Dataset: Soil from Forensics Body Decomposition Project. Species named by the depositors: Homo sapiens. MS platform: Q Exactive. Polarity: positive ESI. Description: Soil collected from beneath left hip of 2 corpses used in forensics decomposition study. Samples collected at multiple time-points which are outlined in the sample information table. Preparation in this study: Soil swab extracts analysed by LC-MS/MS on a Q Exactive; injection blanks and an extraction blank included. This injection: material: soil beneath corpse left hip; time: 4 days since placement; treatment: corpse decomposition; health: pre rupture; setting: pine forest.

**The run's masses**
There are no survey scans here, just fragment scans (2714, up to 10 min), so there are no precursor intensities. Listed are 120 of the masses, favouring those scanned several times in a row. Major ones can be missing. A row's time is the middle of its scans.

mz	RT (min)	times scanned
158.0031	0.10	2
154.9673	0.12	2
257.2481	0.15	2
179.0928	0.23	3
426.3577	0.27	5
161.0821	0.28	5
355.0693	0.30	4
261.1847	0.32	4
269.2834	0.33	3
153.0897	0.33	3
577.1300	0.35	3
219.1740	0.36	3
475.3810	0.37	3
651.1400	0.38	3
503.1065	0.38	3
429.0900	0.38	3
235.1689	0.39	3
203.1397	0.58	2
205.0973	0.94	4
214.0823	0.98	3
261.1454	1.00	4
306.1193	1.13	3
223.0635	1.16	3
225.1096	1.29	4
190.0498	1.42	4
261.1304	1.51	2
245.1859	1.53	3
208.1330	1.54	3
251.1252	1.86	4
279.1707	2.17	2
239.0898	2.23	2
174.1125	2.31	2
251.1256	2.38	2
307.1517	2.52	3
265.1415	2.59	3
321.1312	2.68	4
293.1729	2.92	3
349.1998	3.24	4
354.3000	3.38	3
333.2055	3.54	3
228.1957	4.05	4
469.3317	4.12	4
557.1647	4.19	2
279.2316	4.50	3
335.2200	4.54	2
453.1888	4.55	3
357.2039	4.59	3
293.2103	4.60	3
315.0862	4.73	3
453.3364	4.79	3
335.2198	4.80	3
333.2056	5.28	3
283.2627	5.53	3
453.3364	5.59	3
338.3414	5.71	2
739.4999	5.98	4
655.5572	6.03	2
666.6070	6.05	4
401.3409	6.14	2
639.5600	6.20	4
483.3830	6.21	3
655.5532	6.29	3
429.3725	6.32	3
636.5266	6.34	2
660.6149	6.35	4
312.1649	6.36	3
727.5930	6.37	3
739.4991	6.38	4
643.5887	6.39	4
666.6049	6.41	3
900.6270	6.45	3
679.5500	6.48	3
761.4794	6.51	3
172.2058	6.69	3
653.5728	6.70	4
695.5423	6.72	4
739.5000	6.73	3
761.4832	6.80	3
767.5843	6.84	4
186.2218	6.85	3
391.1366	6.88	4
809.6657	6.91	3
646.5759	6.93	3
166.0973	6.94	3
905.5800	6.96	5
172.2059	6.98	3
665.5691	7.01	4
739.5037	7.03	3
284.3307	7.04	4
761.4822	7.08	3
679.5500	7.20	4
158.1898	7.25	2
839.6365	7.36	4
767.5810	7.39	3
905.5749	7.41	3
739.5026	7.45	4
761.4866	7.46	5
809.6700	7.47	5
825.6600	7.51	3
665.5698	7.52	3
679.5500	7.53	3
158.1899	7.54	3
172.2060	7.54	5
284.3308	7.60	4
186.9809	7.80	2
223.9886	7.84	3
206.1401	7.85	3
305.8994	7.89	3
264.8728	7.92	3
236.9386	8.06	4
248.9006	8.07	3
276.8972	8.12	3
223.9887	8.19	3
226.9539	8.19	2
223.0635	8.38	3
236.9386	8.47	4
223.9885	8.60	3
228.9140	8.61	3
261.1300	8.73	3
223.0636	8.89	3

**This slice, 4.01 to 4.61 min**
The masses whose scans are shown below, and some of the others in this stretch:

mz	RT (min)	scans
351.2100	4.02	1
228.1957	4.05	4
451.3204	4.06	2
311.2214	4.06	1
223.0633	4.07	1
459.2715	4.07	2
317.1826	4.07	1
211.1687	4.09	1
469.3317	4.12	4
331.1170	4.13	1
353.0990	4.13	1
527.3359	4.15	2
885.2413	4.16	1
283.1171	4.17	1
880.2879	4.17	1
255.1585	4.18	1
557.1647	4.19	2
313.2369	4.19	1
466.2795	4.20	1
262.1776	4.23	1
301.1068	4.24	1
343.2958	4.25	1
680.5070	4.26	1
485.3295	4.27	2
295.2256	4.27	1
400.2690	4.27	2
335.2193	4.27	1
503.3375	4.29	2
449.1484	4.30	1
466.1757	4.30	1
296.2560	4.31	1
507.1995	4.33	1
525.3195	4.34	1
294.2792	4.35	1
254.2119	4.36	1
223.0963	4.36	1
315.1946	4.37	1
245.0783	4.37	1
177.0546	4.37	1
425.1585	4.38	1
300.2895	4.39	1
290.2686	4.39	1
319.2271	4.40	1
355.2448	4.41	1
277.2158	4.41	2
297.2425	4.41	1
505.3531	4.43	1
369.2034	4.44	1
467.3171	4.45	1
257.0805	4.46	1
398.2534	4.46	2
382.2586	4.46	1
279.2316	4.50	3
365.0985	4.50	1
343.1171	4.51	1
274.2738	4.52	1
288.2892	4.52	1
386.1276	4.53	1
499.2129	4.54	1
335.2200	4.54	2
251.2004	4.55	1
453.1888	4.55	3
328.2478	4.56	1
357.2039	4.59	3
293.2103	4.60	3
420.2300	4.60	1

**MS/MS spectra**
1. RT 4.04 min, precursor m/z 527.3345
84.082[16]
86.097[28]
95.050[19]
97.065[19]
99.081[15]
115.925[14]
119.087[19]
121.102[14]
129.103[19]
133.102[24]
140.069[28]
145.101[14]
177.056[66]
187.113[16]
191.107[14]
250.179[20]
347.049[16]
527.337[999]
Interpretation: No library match. Formula: undetermined. By mass alone: 145.101 C11H13+, 133.102 C10H13+, 97.065 C6H9O+, 86.097 C5H12N+, 84.082 C5H10N+. Often a marker: 86.097 (leucine or isoleucine immonium), 84.082 (lysine or pipecolate immonium); isomers are possible.

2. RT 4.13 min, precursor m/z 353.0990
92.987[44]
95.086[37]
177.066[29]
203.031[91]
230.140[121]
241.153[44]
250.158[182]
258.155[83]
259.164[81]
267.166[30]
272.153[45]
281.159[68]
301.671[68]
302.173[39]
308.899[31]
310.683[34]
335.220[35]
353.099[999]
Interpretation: Composition C18H18NaO6+; not identified further. This ion alone may not settle the call.

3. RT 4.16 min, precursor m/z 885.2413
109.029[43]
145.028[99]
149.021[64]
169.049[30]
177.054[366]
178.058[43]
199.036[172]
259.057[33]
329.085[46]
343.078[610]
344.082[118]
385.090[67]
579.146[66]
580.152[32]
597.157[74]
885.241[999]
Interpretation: [M+Na]+ of C40H46O21: COc1cc(C=CC(=O)OCC2OC(COC(C)=O)(OC3OC(COC(C)=O)C(OC(C)=O)C(O)C3OC(C)=O)C(OC(=O)C=Cc3ccc(O)c(OC)c3)C2O)ccc1O, or an isomer much like it. (p = 0.96). Likely class: Carboxylic acids and derivatives.
Assigned peaks:
109.029 C6H5O2+
145.028 C9H5O2+
149.021 C6H6NaO3+
169.049 C8H9O4+
177.054 C10H9O3+
199.036 C10H8NaO3+
259.057 C12H12NaO5+
329.085 C12H18NaO9+
343.078 C16H16NaO7+
385.090 C18H18NaO8+
579.146 C28H28NaO12+
597.157 C28H30NaO13+
885.241 C40H46NaO21+ (precursor)
Possible structures for C40H46O21 [M+Na]+ (probability):
COc1cc(C=CC(=O)OCC2OC(COC(C)=O)(OC3OC(COC(C)=O)C(OC(C)=O)C(O)C3OC(C)=O)C(OC(=O)C=Cc3ccc(O)c(OC)c3)C2O)ccc1O: 0.17
COc1cc(C=CC(=O)OCC2OC(COC(C)=O)(OC3OC(COC(C)=O)C(O)C(OC(C)=O)C3OC(C)=O)C(OC(=O)C=Cc3ccc(O)c(OC)c3)C2O)ccc1O: 0.10
COc1cc(C=CC(=O)OCC2OC(COC(C)=O)(OC3OC(COC(C)=O)C(OC(C)=O)C(OC(C)=O)C3O)C(OC(=O)C=Cc3ccc(O)c(OC)c3)C2O)ccc1O: 0.06
COc1cc(C=CC(=O)OCC2OC(CO)(OC3OC(COC(C)=O)C(OC(C)=O)C(O)C3OC(C)=O)C(OC(=O)C=Cc3ccc(OC(C)=O)c(OC)c3)C2O)ccc1O (in silico): 0.04
not listed: 0.63

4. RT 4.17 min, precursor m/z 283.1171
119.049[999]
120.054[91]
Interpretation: Best ion formula, uncertain: C14H19O6+. This spectrum alone may not be enough to confirm it. (p = 0.75).
Assigned peaks:
119.049 C8H7O+

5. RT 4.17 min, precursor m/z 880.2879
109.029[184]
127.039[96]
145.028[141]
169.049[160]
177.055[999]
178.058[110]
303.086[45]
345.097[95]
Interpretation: Appears at about the same time as scan 3, and the two masses fit one molecule, C40H46O21, as [M+Na]+ there and [M+NH4]+ here. From this scan alone: Tentatively COc1cc(C=CC(=O)OCC2OC(COC(C)=O)(OC3OC(COC(C)=O)C(O)C(OC(C)=O)C3OC(C)=O)C(OC(=O)C=Cc3ccc(O)c(OC)c3)C2O)ccc1O or a related isomer (C40H46O21, [M+NH4]+). (p = 0.53). Likely class: Carboxylic acids and derivatives.
Assigned peaks:
109.029 C6H5O2+
127.039 C6H7O3+
145.028 C9H5O2+
169.049 C8H9O4+
177.055 C10H9O3+
303.086 C16H15O6+
345.097 C18H17O7+

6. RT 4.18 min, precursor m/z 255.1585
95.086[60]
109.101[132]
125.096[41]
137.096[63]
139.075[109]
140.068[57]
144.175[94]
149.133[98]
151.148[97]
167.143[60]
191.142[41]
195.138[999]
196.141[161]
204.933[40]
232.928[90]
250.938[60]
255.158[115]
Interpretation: C14H23O4+; most likely C14H22O4 as [M+H]+. No structure assigned. (p = 0.88).
Assigned peaks:
95.086 C7H11+
109.101 C8H13+
125.096 C8H13O+
137.096 C9H13O+
139.075 C8H11O2+
149.133 C11H17+
151.148 C11H19+
167.143 C11H19O+ (loss of C3H4O3)
191.142 C13H19O+ (loss of CH2O2 + H2O)
195.138 C12H19O2+ (loss of C2H4O2)
255.158 C14H23O4+ (precursor)

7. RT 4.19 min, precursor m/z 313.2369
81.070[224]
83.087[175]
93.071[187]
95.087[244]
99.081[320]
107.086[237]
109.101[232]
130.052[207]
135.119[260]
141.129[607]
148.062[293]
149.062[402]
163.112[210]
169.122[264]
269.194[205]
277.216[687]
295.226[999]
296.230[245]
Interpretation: Best ion formula, uncertain: C18H33O4+. A better scan would help confirm this.

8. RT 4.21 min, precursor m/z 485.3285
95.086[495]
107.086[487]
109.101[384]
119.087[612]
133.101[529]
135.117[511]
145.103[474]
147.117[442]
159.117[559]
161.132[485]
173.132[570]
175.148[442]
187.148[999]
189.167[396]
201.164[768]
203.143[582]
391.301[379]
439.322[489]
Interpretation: C30H45O5+; most likely C30H44O5 as [M+H]+. No structure assigned. (p = 0.86).
Assigned peaks:
95.086 C7H11+
107.086 C8H11+
109.101 C8H13+
133.101 C10H13+
135.117 C10H15+
147.117 C11H15+
159.117 C12H15+
161.132 C12H17+
173.132 C13H17+
175.148 C13H19+
187.148 C14H19+
201.164 C15H21+
203.143 C14H19O+
391.301 C28H39O+ (loss of C2H6O4)
439.322 C29H43O3+ (loss of CH2O2)

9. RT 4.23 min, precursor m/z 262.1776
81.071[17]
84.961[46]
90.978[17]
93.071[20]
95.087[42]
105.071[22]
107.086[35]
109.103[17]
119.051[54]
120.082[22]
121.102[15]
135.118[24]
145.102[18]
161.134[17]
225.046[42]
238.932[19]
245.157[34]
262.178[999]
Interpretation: Composition C14H25NNaO2+; not identified further. This ion alone may not settle the call.

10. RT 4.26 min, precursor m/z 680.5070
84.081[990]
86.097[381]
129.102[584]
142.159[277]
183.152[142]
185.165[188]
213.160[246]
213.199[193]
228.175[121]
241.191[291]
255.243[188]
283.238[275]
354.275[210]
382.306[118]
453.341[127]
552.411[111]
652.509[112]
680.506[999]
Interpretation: Best ion formula, uncertain: C35H66N7O6+. (p = 0.69).
Assigned peaks:
84.081 C5H10N+
86.097 C5H12N+
129.102 C6H13N2O+
142.159 C9H20N+
185.165 C10H21N2O+
213.160 C11H21N2O2+
228.175 C16H22N+
241.191 C13H25N2O2+
255.243 C15H31N2O+
283.238 C16H31N2O2+
354.275 C19H36N3O3+
382.306 C21H40N3O3+
453.341 C19H45N6O6+
552.411 C29H54N5O5+
680.506 C35H66N7O6+ (precursor)

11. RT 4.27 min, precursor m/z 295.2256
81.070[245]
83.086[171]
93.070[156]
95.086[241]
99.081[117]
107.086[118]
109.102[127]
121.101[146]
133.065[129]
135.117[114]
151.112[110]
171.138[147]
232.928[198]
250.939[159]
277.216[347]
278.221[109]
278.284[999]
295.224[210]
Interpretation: C18H31O3+; most likely C18H30O3 as [M+H]+. No structure assigned. (p = 0.75).
Assigned peaks:
81.070 C6H9+
83.086 C6H11+
93.070 C7H9+
95.086 C7H11+
99.081 C6H11O+
107.086 C8H11+
109.102 C8H13+
133.065 C9H9O+
135.117 C10H15+
151.112 C10H15O+
171.138 C10H19O2+
277.216 C18H29O2+ (loss of H2O)
295.224 C18H31O3+ (precursor)

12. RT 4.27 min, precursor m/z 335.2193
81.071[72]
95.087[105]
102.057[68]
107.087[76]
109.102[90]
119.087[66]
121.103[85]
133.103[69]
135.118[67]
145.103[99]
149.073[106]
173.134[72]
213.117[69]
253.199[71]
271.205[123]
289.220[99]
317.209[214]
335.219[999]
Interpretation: Best ion formula, uncertain: C18H32NaO4+.

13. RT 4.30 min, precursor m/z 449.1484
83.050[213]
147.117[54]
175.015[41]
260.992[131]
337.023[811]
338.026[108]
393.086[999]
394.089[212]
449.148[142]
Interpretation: C19H31O8P2+; most likely C19H30O8P2 as [M+H]+. No structure assigned. (p = 0.70).
Assigned peaks:
83.050 C5H7O+
147.117 C11H15+
175.015 C6H8O4P+
260.992 C5H11O8P2+
337.023 C11H15O8P2+
393.086 C15H23O8P2+ (loss of C4H8)
449.148 C19H31O8P2+ (precursor)
Possible structures for C19H30O8P2 [M+H]+ (probability):
CC(C)(C)c1ccc(OP2(=O)OCC3(COP(=O)(O)OC3)CO2)c(C(C)(C)C)c1: 0.51
not listed: 0.49

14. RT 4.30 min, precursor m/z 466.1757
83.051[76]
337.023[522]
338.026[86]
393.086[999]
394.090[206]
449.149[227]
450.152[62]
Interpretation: Comes out with scan 13, and the two masses fit one molecule, C19H30O8P2, as [M+H]+ there and [M+NH4]+ here. So this ion is probably C19H34NO8P2+.
Assigned peaks:
337.023 C11H15O8P2+
393.086 C15H23O8P2+ (loss of C4H11N)
449.149 C19H31O8P2+ (loss of NH3)

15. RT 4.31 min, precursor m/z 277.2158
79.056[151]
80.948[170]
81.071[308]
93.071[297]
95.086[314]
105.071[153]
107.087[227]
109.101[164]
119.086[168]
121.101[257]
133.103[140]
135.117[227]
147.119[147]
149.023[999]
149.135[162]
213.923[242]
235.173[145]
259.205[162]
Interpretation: Composition C18H29O2+; not identified further. A better scan would help confirm this.

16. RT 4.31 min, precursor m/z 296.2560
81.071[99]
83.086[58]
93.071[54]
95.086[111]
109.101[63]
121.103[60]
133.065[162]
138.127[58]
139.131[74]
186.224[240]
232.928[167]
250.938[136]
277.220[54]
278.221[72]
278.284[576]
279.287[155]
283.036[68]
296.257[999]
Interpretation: Composition C16H35NNaO2+; not identified further. This ion alone may not settle the call.

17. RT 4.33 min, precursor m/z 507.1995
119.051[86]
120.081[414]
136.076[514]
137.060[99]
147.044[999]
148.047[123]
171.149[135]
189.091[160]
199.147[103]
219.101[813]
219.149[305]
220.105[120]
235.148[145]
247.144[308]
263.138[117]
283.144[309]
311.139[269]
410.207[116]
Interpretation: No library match. Formula: undetermined. By mass alone: 171.149 C9H19N2O+, 136.076 C8H10NO+, 120.081 C8H10N+. Often a marker: 136.076 (tyrosine immonium), 120.081 (phenylalanine immonium); isomers are possible.

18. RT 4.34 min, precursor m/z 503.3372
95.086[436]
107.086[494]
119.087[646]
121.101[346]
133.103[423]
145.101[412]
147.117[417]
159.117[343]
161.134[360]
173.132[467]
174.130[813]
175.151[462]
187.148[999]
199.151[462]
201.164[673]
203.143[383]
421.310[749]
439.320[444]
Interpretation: C30H47O6+; most likely C30H46O6 as [M+H]+. No structure assigned. (p = 0.92).
Assigned peaks:
95.086 C7H11+
107.086 C8H11+
145.101 C11H13+
147.117 C11H15+
159.117 C12H15+
173.132 C13H17+
187.148 C14H19+
201.164 C15H21+
203.143 C14H19O+
421.310 C29H41O2+
439.320 C29H43O3+ (loss of CH2O2 + H2O)

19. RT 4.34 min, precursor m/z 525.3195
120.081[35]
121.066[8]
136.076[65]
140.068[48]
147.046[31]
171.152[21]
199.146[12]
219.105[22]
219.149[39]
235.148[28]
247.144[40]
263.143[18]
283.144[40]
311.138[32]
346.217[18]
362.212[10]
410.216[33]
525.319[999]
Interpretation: Elutes with scan 18, and together they fit one molecule, C30H46O6, as [M+H]+ there and [M+Na]+ here. Without that clue: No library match. Formula: undetermined. By mass alone: 136.076 C8H10NO+, 120.081 C8H10N+. Often a marker: 136.076 (tyrosine immonium), 120.081 (phenylalanine immonium); isomers are possible.

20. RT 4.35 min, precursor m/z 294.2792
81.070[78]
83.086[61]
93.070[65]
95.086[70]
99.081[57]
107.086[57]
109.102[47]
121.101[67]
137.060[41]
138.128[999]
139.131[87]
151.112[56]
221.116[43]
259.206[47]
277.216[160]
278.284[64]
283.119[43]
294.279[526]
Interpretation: Best ion formula, uncertain: C19H36NO+. A better scan would help confirm this. (p = 0.74).
Assigned peaks:
81.070 C6H9+
83.086 C6H11+
93.070 C7H9+
95.086 C7H11+
99.081 C6H11O+
107.086 C8H11+
109.102 C8H13+
138.128 C9H16N+
151.112 C10H15O+
294.279 C19H36NO+ (precursor)

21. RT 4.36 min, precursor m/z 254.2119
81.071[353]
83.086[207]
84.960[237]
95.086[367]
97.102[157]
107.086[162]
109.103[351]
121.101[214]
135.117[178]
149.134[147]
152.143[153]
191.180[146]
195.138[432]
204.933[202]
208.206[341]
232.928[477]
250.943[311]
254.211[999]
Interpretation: Composition C15H28NO2+; not identified further.

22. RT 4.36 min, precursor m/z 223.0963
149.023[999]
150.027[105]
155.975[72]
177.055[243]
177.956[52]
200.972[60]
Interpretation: Diethyl phthalate, CCOC(=O)c1ccccc1C(=O)OCC; C12H14O4, [M+H]+. No standard was run. (p = 0.92). Likely class: Benzene and substituted derivatives.
Assigned peaks:
149.023 C8H5O3+ (loss of C4H10O)
177.055 C10H9O3+ (loss of C2H6O)
Possible structures for C12H14O4 [M+H]+ (probability):
Diethyl phthalate, CCOC(=O)c1ccccc1C(=O)OCC: 0.92
not listed: 0.08

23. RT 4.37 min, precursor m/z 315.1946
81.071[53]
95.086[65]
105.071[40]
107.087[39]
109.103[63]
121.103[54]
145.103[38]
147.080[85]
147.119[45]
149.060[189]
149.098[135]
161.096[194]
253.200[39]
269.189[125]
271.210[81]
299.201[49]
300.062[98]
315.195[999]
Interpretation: Composition C20H27O3+; not identified further. A better scan would help confirm this.

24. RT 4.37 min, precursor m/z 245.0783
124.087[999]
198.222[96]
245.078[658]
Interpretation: Elutes with scan 22, and the two masses fit one molecule, C12H14O4, as [M+H]+ there and [M+Na]+ here. That would make the ion C12H14NaO4+.

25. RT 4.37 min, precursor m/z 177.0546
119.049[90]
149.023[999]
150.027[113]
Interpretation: Composition C10H9O3+; not identified further. Possibly formed in the source. (p = 0.96).
Assigned peaks:
119.049 C8H7O+ (loss of C2H2O2)
149.023 C8H5O3+ (loss of C2H4)

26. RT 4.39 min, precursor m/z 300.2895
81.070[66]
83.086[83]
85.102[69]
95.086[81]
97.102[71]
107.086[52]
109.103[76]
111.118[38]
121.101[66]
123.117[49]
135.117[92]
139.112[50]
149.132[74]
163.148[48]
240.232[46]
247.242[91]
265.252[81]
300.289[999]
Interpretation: Composition C18H38NO2+; not identified further. (p = 0.99). Likely class: Fatty Acyls.
Assigned peaks:
81.070 C6H9+
83.086 C6H11+
85.102 C6H13+
95.086 C7H11+
97.102 C7H13+
107.086 C8H11+
123.117 C9H15+
135.117 C10H15+
139.112 C9H15O+
149.132 C11H17+
163.148 C12H19+
240.232 C15H30NO+ (loss of C3H8O)
247.242 C18H31+ (loss of 2 H2O + NH3)
265.252 C18H33O+ (loss of H2O + NH3)
300.289 C18H38NO2+ (precursor)

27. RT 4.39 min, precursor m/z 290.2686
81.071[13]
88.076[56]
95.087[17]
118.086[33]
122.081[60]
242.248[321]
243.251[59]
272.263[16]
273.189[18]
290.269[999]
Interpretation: Best ion formula, uncertain: C16H36NO3+. A better scan would help confirm this. (p = 0.84).
Assigned peaks:
88.076 C4H10NO+
118.086 C5H12NO2+
122.081 C4H12NO3+
242.248 C15H32NO+ (loss of CH4O2)
290.269 C16H36NO3+ (precursor)

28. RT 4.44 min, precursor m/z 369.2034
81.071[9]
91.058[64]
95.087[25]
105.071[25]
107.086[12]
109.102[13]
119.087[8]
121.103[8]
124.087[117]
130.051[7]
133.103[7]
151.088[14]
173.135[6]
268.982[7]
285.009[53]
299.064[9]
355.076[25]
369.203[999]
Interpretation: C21H30NaO4+; most likely C21H30O4 as [M+Na]+. No structure assigned.

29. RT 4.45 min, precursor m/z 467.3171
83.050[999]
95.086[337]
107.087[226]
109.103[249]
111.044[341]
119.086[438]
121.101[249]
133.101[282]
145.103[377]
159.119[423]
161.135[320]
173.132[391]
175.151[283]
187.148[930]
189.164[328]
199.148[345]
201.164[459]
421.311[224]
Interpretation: Level 3: related to the [M+H-H2O]+ ion of enoxolone, CC1(C(=O)O)CCC2(C)CCC3(C)C(=CC(=O)C4C5(C)CCC(O)C(C)(C)C5CCC43C)C2C1, with +O -H2 (+13.9793 Da). Ion formula C30H43O4+. The link is tentative.
Assigned peaks:
83.050 C5H7O+
95.086 C7H11+
119.086 C9H11+
133.101 C10H13+
173.132 C13H17+
187.148 C14H19+
189.164 C14H21+
199.148 C15H19+
201.164 C15H21+
421.311 C29H41O2+ (loss of CH2O2)

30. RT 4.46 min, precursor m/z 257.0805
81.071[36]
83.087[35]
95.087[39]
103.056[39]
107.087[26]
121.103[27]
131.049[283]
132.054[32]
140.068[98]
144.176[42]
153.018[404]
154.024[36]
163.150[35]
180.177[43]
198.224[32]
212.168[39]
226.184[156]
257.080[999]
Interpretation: Likely Pinocembrin, O=C1CC(c2ccccc2)Oc2cc(O)cc(O)c21 or a close isomer (C15H12O4, [M+H]+). (p = 0.78).
Assigned peaks:
131.049 C9H7O+
153.018 C7H5O4+
257.080 C15H13O4+ (precursor)
Possible structures for C15H12O4 [M+H]+ (probability):
Pinocembrin, O=C1CC(c2ccccc2)Oc2cc(O)cc(O)c21: 0.36
Pinocembrin chalcone, O=C(C=Cc1ccccc1)c1c(O)cc(O)cc1O: 0.13
not listed: 0.51

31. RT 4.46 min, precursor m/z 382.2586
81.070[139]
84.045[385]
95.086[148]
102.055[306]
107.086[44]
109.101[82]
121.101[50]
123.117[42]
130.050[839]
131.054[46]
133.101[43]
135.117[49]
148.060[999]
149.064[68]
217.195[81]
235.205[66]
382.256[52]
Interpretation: C21H36NO5+; most likely C21H35NO5 as [M+H]+. No structure assigned. (p = 0.95).
Assigned peaks:
81.070 C6H9+
84.045 C4H6NO+
95.086 C7H11+
102.055 C4H8NO2+
107.086 C8H11+
109.101 C8H13+
123.117 C9H15+
130.050 C5H8NO3+
133.101 C10H13+
135.117 C10H15+
148.060 C5H10NO4+
217.195 C16H25+
235.205 C16H27O+
382.256 C21H36NO5+ (precursor)

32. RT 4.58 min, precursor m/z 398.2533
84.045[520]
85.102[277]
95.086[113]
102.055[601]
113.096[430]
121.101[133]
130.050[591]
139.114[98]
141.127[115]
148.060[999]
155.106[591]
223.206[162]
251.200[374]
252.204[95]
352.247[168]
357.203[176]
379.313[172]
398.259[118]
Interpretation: C21H36NO6+; most likely C21H35NO6 as [M+H]+. No structure assigned. (p = 0.97).
Assigned peaks:
84.045 C4H6NO+
85.102 C6H13+
95.086 C7H11+
102.055 C4H8NO2+
113.096 C7H13O+
130.050 C5H8NO3+
141.127 C9H17O+
148.060 C5H10NO4+
155.106 C9H15O2+
223.206 C15H27O+
251.200 C16H27O2+
352.247 C20H34NO4+ (loss of CH2O2)

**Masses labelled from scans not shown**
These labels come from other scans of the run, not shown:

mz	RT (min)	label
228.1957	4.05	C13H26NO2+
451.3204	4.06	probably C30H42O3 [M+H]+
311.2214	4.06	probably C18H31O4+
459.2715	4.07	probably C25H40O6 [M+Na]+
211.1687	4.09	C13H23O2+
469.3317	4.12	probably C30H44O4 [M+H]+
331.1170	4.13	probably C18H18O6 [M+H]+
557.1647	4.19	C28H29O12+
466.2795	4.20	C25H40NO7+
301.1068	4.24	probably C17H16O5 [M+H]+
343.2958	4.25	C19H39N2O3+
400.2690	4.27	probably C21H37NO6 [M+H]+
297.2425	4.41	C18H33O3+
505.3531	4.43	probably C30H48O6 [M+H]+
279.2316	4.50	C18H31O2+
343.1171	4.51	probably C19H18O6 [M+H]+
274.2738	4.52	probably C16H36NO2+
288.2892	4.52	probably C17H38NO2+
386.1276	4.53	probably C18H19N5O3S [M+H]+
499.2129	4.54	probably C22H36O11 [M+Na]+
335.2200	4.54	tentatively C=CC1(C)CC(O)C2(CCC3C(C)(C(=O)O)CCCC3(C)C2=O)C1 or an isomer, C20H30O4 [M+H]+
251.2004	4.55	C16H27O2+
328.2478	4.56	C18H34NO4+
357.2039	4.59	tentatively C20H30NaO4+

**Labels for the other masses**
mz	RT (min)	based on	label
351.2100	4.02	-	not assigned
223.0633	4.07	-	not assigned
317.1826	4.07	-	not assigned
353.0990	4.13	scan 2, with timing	probably [M+Na]+ of the molecule that gives 331.1170 (C18H18O6)
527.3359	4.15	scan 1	not assigned
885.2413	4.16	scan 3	COc1cc(C=CC(=O)OCC2OC(COC(C)=O)(OC3OC(COC(C)=O)C(OC(C)=O)C(O)C3OC(C)=O)C(OC(=O)C=Cc3ccc(O)c(OC)c3)C2O)ccc1O or an isomer, C40H46O21 [M+Na]+
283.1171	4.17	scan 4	tentatively C14H19O6+
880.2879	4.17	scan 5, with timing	tentatively COc1cc(C=CC(=O)OCC2OC(COC(C)=O)(OC3OC(COC(C)=O)C(O)C(OC(C)=O)C3OC(C)=O)C(OC(=O)C=Cc3ccc(O)c(OC)c3)C2O)ccc1O or an isomer, C40H46O21 [M+NH4]+, though it may just be [M+NH4]+ of the molecule that gives 885.2413 (C40H46O21)
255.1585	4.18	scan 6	probably C14H22O4 [M+H]+
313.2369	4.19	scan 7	tentatively C18H33O4+
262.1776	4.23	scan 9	probably C14H25NNaO2+
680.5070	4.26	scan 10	tentatively C35H66N7O6+
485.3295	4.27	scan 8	probably C30H44O5 [M+H]+
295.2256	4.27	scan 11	probably C18H30O3 [M+H]+
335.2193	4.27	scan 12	tentatively C18H32NaO4+
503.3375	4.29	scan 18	probably C30H46O6 [M+H]+
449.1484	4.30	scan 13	probably C19H30O8P2 [M+H]+
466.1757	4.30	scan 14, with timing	probably [M+NH4]+ of the molecule that gives 449.1484 (C19H30O8P2)
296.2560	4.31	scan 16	probably C16H35NNaO2+
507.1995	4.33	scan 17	not assigned
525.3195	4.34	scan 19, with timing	probably [M+Na]+ of the molecule that gives 503.3375 (C30H46O6)
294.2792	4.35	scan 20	tentatively C19H36NO+
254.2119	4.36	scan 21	probably C15H28NO2+
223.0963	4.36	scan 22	Diethyl phthalate, C12H14O4 [M+H]+, usually a lab contaminant
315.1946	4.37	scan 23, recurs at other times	probably C20H27O3+ (perhaps background, or a peak's tail)
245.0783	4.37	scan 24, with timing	probably [M+Na]+ of the molecule that gives 223.0963 (Diethyl phthalate), usually a lab contaminant
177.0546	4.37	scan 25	C10H9O3+
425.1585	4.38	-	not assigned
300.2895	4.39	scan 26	C18H38NO2+
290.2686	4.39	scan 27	tentatively C16H36NO3+
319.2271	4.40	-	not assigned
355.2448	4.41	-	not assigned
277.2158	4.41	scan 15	probably C18H29O2+
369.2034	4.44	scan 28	probably C21H30O4 [M+Na]+
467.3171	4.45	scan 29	C30H43O4+
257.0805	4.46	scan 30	likely Pinocembrin or an isomer, C15H12O4 [M+H]+
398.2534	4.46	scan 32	probably C21H35NO6 [M+H]+
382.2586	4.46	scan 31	probably C21H35NO5 [M+H]+
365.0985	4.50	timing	probably [M+Na]+ of the molecule that gives 343.1171 (C19H18O6)
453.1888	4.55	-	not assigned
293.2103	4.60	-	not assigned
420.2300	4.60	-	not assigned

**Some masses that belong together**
- At 4.13 min, 2 masses probably come from one molecule, C18H18O6: 331.1170 [M+H]+ and 353.0990 [M+Na]+.
- At 4.29 min, 2 masses probably come from one molecule, C30H46O6: 503.3375 [M+H]+ and 525.3195 [M+Na]+.
- At 4.30 min, 2 masses probably come from one molecule, C19H30O8P2: 449.1484 [M+H]+ and 466.1757 [M+NH4]+.
- At 4.36 min, 2 masses probably come from one molecule, Diethyl phthalate (C12H14O4), usually a lab contaminant: 223.0963 [M+H]+ and 245.0783 [M+Na]+.
- At 4.51 min, 2 masses probably come from one molecule, C19H18O6: 343.1171 [M+H]+ and 365.0985 [M+Na]+.